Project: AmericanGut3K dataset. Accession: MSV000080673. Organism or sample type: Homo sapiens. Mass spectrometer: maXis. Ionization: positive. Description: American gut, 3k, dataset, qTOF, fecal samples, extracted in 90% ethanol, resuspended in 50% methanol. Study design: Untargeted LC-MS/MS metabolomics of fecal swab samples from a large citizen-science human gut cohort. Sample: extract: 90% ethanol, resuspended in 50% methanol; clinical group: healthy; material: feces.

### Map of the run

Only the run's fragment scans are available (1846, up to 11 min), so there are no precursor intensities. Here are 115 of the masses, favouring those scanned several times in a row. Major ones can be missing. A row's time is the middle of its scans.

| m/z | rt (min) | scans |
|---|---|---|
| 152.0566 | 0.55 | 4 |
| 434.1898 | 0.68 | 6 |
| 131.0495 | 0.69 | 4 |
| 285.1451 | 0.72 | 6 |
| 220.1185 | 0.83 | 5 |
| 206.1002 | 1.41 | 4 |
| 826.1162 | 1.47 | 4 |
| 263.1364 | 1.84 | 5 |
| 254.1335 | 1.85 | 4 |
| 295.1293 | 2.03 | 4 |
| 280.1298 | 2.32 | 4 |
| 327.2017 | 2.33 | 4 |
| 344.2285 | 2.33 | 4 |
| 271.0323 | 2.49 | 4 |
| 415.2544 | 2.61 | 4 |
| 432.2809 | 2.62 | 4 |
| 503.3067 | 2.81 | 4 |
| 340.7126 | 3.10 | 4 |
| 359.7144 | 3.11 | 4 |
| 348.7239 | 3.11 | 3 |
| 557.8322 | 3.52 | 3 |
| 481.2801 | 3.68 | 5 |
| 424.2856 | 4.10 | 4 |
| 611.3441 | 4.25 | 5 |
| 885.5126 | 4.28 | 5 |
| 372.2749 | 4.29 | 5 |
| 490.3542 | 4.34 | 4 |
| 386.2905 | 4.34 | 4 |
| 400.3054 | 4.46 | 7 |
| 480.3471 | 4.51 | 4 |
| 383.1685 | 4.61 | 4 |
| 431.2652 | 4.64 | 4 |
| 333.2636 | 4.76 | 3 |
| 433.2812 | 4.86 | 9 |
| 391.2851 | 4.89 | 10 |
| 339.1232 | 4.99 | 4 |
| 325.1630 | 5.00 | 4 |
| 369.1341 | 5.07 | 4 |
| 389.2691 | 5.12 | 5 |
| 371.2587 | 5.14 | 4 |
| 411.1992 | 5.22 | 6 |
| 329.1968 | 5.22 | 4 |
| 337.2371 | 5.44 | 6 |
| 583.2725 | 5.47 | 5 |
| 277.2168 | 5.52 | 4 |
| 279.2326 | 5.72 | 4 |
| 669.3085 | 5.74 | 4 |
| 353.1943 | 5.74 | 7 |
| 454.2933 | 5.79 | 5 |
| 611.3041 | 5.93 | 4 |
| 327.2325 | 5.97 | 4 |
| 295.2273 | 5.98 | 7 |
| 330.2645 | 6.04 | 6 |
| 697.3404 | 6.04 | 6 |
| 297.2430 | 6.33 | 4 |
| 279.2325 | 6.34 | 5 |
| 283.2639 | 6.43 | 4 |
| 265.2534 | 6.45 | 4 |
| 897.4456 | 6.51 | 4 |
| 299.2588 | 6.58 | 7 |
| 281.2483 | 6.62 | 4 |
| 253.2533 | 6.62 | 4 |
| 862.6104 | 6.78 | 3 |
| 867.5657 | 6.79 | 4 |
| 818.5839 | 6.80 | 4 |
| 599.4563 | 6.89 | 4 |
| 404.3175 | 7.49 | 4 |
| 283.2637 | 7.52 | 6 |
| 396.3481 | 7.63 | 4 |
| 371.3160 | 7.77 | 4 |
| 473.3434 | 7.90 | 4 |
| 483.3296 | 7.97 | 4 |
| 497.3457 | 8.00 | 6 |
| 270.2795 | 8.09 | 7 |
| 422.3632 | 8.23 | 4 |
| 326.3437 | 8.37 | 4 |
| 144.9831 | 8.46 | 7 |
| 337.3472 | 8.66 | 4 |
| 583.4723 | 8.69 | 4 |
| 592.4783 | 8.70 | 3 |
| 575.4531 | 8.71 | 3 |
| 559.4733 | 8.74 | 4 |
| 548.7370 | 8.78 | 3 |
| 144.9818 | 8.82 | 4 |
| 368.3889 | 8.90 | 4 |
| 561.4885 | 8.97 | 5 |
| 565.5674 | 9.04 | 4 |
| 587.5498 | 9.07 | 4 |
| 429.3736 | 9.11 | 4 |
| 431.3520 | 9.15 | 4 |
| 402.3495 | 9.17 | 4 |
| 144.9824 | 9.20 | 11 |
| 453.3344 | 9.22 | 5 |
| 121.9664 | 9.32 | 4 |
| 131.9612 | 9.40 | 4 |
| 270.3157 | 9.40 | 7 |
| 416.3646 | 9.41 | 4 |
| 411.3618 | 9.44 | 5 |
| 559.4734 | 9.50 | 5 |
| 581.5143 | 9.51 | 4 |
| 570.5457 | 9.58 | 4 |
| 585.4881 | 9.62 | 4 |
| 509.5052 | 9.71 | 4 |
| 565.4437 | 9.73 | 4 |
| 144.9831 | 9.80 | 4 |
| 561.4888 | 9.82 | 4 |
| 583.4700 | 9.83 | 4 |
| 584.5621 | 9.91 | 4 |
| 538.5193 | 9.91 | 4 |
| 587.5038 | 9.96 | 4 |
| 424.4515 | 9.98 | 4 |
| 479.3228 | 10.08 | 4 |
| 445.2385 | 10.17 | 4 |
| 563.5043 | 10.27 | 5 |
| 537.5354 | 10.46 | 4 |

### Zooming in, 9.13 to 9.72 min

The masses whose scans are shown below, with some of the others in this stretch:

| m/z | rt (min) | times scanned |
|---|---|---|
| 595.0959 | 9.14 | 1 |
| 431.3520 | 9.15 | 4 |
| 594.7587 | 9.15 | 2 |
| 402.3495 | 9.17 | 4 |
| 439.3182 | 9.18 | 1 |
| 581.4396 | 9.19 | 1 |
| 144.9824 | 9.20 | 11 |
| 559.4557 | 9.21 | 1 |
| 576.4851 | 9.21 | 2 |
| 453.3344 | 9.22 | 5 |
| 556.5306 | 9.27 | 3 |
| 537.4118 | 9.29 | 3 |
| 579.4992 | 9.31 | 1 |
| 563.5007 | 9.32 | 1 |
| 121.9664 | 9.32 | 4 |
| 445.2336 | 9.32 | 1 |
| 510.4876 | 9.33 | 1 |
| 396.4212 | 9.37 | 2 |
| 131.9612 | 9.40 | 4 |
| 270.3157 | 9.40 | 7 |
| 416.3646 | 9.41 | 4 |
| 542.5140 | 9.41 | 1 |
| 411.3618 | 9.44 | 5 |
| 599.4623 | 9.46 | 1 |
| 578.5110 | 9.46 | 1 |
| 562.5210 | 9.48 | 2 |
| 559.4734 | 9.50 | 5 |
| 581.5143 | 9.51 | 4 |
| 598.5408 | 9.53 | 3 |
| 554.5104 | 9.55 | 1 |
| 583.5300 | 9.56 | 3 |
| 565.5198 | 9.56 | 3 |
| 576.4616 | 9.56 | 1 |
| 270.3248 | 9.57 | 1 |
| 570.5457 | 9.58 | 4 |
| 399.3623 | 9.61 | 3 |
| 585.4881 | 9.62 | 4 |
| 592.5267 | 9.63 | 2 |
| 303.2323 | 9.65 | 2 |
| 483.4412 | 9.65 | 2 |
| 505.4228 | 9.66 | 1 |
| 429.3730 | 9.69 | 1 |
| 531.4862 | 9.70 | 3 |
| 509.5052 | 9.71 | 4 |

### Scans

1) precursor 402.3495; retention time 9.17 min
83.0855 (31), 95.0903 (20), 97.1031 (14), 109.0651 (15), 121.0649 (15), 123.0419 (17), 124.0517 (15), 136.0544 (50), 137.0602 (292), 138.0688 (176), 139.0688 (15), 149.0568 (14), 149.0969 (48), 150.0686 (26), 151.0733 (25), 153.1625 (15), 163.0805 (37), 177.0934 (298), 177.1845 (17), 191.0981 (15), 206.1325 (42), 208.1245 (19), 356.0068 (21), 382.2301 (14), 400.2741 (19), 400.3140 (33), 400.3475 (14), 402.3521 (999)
Small ions: 149.0969 C10H13O+, 83.0855 C6H11+.

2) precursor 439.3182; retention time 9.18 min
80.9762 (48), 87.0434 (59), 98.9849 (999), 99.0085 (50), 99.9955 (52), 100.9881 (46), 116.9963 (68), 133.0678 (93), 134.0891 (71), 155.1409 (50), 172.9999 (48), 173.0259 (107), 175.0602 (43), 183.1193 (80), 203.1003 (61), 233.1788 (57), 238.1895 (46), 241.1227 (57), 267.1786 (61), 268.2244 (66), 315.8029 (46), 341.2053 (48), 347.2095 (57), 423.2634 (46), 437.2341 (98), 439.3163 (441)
Ion formula probably C27H44NaO3+. This ion alone may not settle the call.
Peak formulas, by exact mass: 99.0085 C4H3O3+; 439.3163 C27H44NaO3+ (precursor)

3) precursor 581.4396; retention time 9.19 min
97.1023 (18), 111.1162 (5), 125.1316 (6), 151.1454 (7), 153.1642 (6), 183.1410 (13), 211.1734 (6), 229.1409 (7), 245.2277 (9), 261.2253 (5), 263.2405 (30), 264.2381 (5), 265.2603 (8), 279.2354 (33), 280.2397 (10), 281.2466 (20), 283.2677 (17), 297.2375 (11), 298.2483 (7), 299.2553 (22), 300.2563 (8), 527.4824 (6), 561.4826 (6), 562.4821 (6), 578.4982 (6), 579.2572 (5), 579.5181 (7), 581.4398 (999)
Composition C32H62NaO7+; not identified further. This ion alone may not settle the call.

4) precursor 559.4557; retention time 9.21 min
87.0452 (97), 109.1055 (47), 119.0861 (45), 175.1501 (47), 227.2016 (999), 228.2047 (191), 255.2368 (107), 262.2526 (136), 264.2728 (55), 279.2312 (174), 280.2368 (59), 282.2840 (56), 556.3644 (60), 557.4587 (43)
Composition C32H63O7+; not identified further. A better scan would help confirm this.
Structure candidates for C32H62O7 [M+H]+, most likely first: CCCCCCCCCCCC(=O)OCCOCCOCCOCCOC(=O)CCCCCCCCCCC, p=0.25; other, p=0.75
Peak formulas, by exact mass: 87.0452 C4H7O2+; 119.0861 C9H11+; 227.2016 C14H27O2+

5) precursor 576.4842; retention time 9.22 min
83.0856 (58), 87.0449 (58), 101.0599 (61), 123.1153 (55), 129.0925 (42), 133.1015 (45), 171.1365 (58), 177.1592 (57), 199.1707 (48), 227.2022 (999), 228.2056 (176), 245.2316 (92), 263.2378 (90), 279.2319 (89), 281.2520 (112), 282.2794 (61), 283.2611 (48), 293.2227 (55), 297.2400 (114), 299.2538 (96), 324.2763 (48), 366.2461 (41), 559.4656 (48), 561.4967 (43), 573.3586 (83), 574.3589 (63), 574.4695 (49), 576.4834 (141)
Ion formula probably C32H66NO7+.
Peak formulas, by exact mass: 83.0856 C6H11+; 87.0449 C4H7O2+; 101.0599 C5H9O2+; 129.0925 C7H13O2+; 133.1015 C10H13+; 199.1707 C12H23O2+; 227.2022 C14H27O2+; 263.2378 C18H31O+; 279.2319 C18H31O2+; 282.2794 C18H36NO+; 576.4834 C32H66NO7+ (precursor)

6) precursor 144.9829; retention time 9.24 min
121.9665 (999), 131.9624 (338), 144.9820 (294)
Likely inorganic or metal-containing ion.

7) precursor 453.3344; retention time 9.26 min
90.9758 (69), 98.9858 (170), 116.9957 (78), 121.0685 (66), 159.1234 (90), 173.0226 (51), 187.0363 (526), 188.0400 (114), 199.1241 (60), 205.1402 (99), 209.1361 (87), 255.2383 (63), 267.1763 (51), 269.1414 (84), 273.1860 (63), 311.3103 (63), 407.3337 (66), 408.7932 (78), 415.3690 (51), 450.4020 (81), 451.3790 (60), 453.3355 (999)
Ion formula probably C30H45O3+. A better scan would help confirm this.

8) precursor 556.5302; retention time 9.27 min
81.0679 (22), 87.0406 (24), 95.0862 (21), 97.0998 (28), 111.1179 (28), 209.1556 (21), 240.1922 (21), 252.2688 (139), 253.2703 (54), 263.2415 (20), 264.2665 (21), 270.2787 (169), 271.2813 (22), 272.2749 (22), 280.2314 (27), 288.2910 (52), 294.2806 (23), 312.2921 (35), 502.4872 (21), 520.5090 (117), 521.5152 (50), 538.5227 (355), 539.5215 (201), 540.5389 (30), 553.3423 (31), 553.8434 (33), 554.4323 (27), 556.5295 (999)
Ion C34H70NO4+, likely [M+H]+ of C34H69NO4; structure open. A better scan would help confirm this.
Peak formulas, by exact mass: 95.0862 C7H11+; 111.1179 C8H15+; 209.1556 C13H21O2+; 252.2688 C17H34N+; 288.2910 C17H38NO2+; 294.2806 C19H36NO+; 312.2921 C19H38NO2+; 502.4872 C30H64NO4+; 520.5090 C34H66NO2+; 538.5227 C34H68NO3+; 556.5295 C34H70NO4+ (precursor)

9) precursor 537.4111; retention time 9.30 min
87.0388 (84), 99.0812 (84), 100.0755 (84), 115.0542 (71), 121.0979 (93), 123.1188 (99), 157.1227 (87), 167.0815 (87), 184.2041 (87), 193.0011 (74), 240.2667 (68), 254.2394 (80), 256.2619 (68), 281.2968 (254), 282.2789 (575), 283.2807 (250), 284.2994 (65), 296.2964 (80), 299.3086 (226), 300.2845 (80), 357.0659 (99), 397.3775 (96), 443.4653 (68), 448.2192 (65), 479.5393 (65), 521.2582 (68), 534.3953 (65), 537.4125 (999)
Ion formula probably C30H58NaO6+. This ion alone may not settle the call.

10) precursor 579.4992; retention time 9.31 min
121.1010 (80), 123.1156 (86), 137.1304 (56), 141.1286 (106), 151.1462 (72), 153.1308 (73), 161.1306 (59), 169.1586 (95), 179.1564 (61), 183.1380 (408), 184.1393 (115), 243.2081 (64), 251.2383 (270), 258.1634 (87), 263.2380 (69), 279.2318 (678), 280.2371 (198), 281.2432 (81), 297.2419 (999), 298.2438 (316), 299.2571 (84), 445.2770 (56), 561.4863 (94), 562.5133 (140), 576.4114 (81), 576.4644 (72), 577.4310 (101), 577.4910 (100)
Ion formula probably C36H67O5+.

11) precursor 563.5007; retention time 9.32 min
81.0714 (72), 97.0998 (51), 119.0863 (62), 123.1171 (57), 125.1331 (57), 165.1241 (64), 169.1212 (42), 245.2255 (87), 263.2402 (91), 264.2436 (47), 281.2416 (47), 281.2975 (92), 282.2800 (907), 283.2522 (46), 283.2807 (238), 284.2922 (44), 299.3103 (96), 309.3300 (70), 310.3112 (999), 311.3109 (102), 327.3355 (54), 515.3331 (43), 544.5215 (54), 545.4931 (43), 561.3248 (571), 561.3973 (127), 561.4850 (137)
Small ions: 165.1241 C6H17N2O3+, 125.1331 C9H17+, 123.1171 C9H15+, 119.0863 C9H11+.

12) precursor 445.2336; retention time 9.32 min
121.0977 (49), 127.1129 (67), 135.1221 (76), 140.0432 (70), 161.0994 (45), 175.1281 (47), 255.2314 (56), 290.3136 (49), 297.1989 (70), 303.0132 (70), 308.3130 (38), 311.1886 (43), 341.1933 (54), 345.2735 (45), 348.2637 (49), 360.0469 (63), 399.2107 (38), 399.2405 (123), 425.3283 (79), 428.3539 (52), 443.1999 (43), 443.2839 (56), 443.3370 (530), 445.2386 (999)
Small ions: 127.1129 C8H15O+, 121.0977 C4H13N2O2+.

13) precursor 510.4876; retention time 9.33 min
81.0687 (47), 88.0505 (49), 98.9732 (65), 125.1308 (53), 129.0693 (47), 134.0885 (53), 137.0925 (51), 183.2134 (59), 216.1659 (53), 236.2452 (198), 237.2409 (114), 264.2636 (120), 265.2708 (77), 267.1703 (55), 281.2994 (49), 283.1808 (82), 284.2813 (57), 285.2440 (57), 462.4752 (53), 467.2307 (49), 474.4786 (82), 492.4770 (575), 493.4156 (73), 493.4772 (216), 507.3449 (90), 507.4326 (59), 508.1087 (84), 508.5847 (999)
Ion formula probably C32H64NO3+. Much of the strong signal is not assigned to this ion.

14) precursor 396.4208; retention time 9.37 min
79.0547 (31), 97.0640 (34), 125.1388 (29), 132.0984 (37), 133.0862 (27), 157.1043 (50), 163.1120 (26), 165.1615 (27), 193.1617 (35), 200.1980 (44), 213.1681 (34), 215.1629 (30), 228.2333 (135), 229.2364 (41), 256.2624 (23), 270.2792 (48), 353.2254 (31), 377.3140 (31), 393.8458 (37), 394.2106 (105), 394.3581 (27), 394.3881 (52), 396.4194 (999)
Ion formula probably C26H54NO+.

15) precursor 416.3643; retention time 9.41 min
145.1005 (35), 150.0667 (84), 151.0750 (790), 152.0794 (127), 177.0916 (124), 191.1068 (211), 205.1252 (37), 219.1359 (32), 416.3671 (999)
Candidate ion formulas, none certain: C26H46N3O+, score 0.11.

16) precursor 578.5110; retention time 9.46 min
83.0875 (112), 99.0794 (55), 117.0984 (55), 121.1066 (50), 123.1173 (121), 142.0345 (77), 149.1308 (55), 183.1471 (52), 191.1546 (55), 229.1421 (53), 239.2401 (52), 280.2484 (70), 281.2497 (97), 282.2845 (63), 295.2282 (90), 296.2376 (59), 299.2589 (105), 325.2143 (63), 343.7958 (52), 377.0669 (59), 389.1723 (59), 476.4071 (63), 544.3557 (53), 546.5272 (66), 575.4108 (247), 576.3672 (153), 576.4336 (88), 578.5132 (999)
Composition C34H69NNaO4+; not identified further. This ion alone may not settle the call.

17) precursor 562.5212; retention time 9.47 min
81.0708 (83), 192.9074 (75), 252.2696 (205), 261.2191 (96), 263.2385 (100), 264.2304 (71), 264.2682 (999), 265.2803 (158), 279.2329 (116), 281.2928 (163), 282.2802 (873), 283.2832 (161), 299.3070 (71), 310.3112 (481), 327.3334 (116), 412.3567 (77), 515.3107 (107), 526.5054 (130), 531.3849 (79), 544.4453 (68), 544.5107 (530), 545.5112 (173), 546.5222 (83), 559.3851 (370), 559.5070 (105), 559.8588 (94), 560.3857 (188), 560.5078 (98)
ceramide; Cer 18:1;O2/18:2; C36H67NO3; [M+H]+.
Peak formulas, by exact mass: 81.0708 C6H9+; 252.2696 C17H34N+; 263.2385 C18H31O+; 279.2329 C18H31O2+; 282.2802 C18H36NO+; 310.3112 C20H40NO+; 544.5107 C36H66NO2+

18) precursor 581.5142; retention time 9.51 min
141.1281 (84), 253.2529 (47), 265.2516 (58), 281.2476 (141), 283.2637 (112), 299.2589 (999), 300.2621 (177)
Ion formula probably C36H69O5+.
Peak formulas, by exact mass: 141.1281 C9H17O+; 253.2529 C17H33O+; 281.2476 C18H33O2+; 283.2637 C18H35O2+; 299.2589 C18H35O3+

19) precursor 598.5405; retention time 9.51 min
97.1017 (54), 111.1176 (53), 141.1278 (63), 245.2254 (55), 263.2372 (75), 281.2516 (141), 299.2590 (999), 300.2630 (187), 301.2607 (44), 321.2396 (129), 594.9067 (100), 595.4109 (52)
Ion C36H72NO5+, likely [M+NH4]+ of C36H68O5; structure open. A better scan would help confirm this.
Peak formulas, by exact mass: 97.1017 C7H13+; 111.1176 C8H15+; 141.1278 C9H17O+; 263.2372 C18H31O+; 299.2590 C18H35O3+

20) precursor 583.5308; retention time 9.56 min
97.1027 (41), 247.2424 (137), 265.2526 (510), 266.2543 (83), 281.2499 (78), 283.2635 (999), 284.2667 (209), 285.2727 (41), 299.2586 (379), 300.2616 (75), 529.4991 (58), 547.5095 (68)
Composition C36H71O5+; not identified further. Likely class: Fatty Acyls.
Peak formulas, by exact mass: 247.2424 C18H31+; 265.2526 C18H33O+; 281.2499 C18H33O2+; 283.2635 C18H35O2+; 299.2586 C18H35O3+; 529.4991 C36H65O2+; 547.5095 C36H67O3+

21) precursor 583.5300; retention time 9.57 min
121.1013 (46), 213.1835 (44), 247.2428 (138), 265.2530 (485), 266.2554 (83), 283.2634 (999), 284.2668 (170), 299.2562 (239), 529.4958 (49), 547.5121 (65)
Ion C36H71O5+, likely [M+H]+ of C36H70O5; structure open. Likely class: Fatty Acyls.
Structure candidates for C36H70O5 [M+H]+, most likely first: 12-(12-hydroxyoctadecanoyloxy)octadecanoic acid, CCCCCCC(O)CCCCCCCCCCC(=O)OC(CCCCCC)CCCCCCCCCCC(=O)O, p=0.13; 12-(7-hydroxyoctadecanoyloxy)octadecanoic acid, CCCCCCCCCCCC(O)CCCCCC(=O)OC(CCCCCC)CCCCCCCCCCC(=O)O, p=0.06; other, p=0.81
Peak formulas, by exact mass: 121.1013 C9H13+; 247.2428 C18H31+; 265.2530 C18H33O+; 283.2634 C18H35O2+; 547.5121 C36H67O3+

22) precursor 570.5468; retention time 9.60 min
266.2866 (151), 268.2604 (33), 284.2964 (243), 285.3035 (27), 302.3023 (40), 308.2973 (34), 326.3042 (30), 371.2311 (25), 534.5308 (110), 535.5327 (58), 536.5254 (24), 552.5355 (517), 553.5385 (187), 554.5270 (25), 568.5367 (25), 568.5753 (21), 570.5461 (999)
Tentatively the lipid Cer 35:0;O3 (C35H71NO4, [M+H]+).
Peak formulas, by exact mass: 266.2866 C18H36N+; 284.2964 C18H38NO+; 308.2973 C20H38NO+; 552.5355 C35H70NO3+; 570.5461 C35H72NO4+ (precursor)

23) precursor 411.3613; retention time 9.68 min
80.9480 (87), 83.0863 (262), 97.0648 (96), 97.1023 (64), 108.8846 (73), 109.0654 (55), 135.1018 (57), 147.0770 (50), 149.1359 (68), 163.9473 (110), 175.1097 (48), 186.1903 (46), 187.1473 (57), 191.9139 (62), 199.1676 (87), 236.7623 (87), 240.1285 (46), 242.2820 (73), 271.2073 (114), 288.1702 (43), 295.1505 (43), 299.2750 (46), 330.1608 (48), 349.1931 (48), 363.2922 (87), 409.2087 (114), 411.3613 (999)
Small ions: 147.0770 C5H11N2O3+, 135.1018 C6H15O3+, 109.0654 C7H9O+, 97.1023 C7H13+, 83.0863 C6H11+.

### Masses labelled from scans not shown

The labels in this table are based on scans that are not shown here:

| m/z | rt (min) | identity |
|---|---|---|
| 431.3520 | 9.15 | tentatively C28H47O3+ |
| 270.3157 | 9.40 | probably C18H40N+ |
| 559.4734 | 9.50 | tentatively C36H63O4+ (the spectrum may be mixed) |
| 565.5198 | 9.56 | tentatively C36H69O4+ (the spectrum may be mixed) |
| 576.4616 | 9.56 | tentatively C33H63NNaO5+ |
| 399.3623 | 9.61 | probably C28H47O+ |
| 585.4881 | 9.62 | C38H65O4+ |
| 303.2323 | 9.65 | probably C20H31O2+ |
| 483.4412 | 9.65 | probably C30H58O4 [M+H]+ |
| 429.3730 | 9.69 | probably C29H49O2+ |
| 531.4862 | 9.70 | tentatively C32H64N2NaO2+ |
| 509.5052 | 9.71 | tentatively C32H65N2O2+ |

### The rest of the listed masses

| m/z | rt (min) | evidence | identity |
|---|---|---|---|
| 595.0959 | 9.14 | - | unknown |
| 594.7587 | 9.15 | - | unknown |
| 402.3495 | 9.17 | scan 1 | unknown |
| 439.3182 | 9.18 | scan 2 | tentatively C27H44NaO3+ |
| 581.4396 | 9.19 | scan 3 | probably C32H62NaO7+ |
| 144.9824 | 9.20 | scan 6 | probably an inorganic or metal-containing ion |
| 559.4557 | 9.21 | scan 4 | probably C32H63O7+ |
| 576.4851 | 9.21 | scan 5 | tentatively C32H66NO7+ |
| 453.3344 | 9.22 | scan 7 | tentatively C30H45O3+ |
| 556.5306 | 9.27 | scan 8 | probably C34H69NO4 [M+H]+ |
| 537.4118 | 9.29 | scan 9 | tentatively C30H58NaO6+ |
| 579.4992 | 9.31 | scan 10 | tentatively C36H67O5+ |
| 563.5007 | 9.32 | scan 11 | unknown |
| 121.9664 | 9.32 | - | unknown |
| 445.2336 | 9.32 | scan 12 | unknown |
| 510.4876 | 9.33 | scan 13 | tentatively C32H64NO3+ (the spectrum may be mixed) |
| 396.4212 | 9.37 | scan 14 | tentatively C26H54NO+ |
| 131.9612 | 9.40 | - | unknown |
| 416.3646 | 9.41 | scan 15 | unknown |
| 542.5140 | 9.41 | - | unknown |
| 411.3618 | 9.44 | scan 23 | unknown |
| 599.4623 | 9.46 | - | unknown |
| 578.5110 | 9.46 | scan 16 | probably C34H69NNaO4+ |
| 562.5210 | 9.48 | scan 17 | Cer 18:1;O2/18:2, C36H67NO3 [M+H]+ |
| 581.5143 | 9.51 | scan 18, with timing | probably [M+H]+ of the molecule that gives 598.5408 (C36H68O5) |
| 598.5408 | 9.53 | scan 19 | probably C36H68O5 [M+NH4]+ |
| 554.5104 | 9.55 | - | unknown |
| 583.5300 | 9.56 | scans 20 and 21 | probably C36H70O5 [M+H]+ |
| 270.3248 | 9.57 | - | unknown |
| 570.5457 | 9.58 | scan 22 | tentatively Cer 35:0;O3, C35H71NO4 [M+H]+ |
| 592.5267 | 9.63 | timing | probably [M+Na]+ of the molecule that gives 570.5457 (tentatively Cer 35:0;O3) |
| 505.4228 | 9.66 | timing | probably [M+Na]+ of the molecule that gives 483.4412 (C30H58O4) |

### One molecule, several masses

- At 9.53 min, 2 masses probably come from one molecule, C36H68O5: 598.5408 [M+NH4]+ and 581.5143 [M+H]+.
- At 9.58 min, 2 masses probably come from one molecule, tentatively Cer 35:0;O3 (C35H71NO4): 570.5457 [M+H]+ and 592.5267 [M+Na]+.
- At 9.65 min, 2 masses probably come from one molecule, C30H58O4: 483.4412 [M+H]+ and 505.4228 [M+Na]+.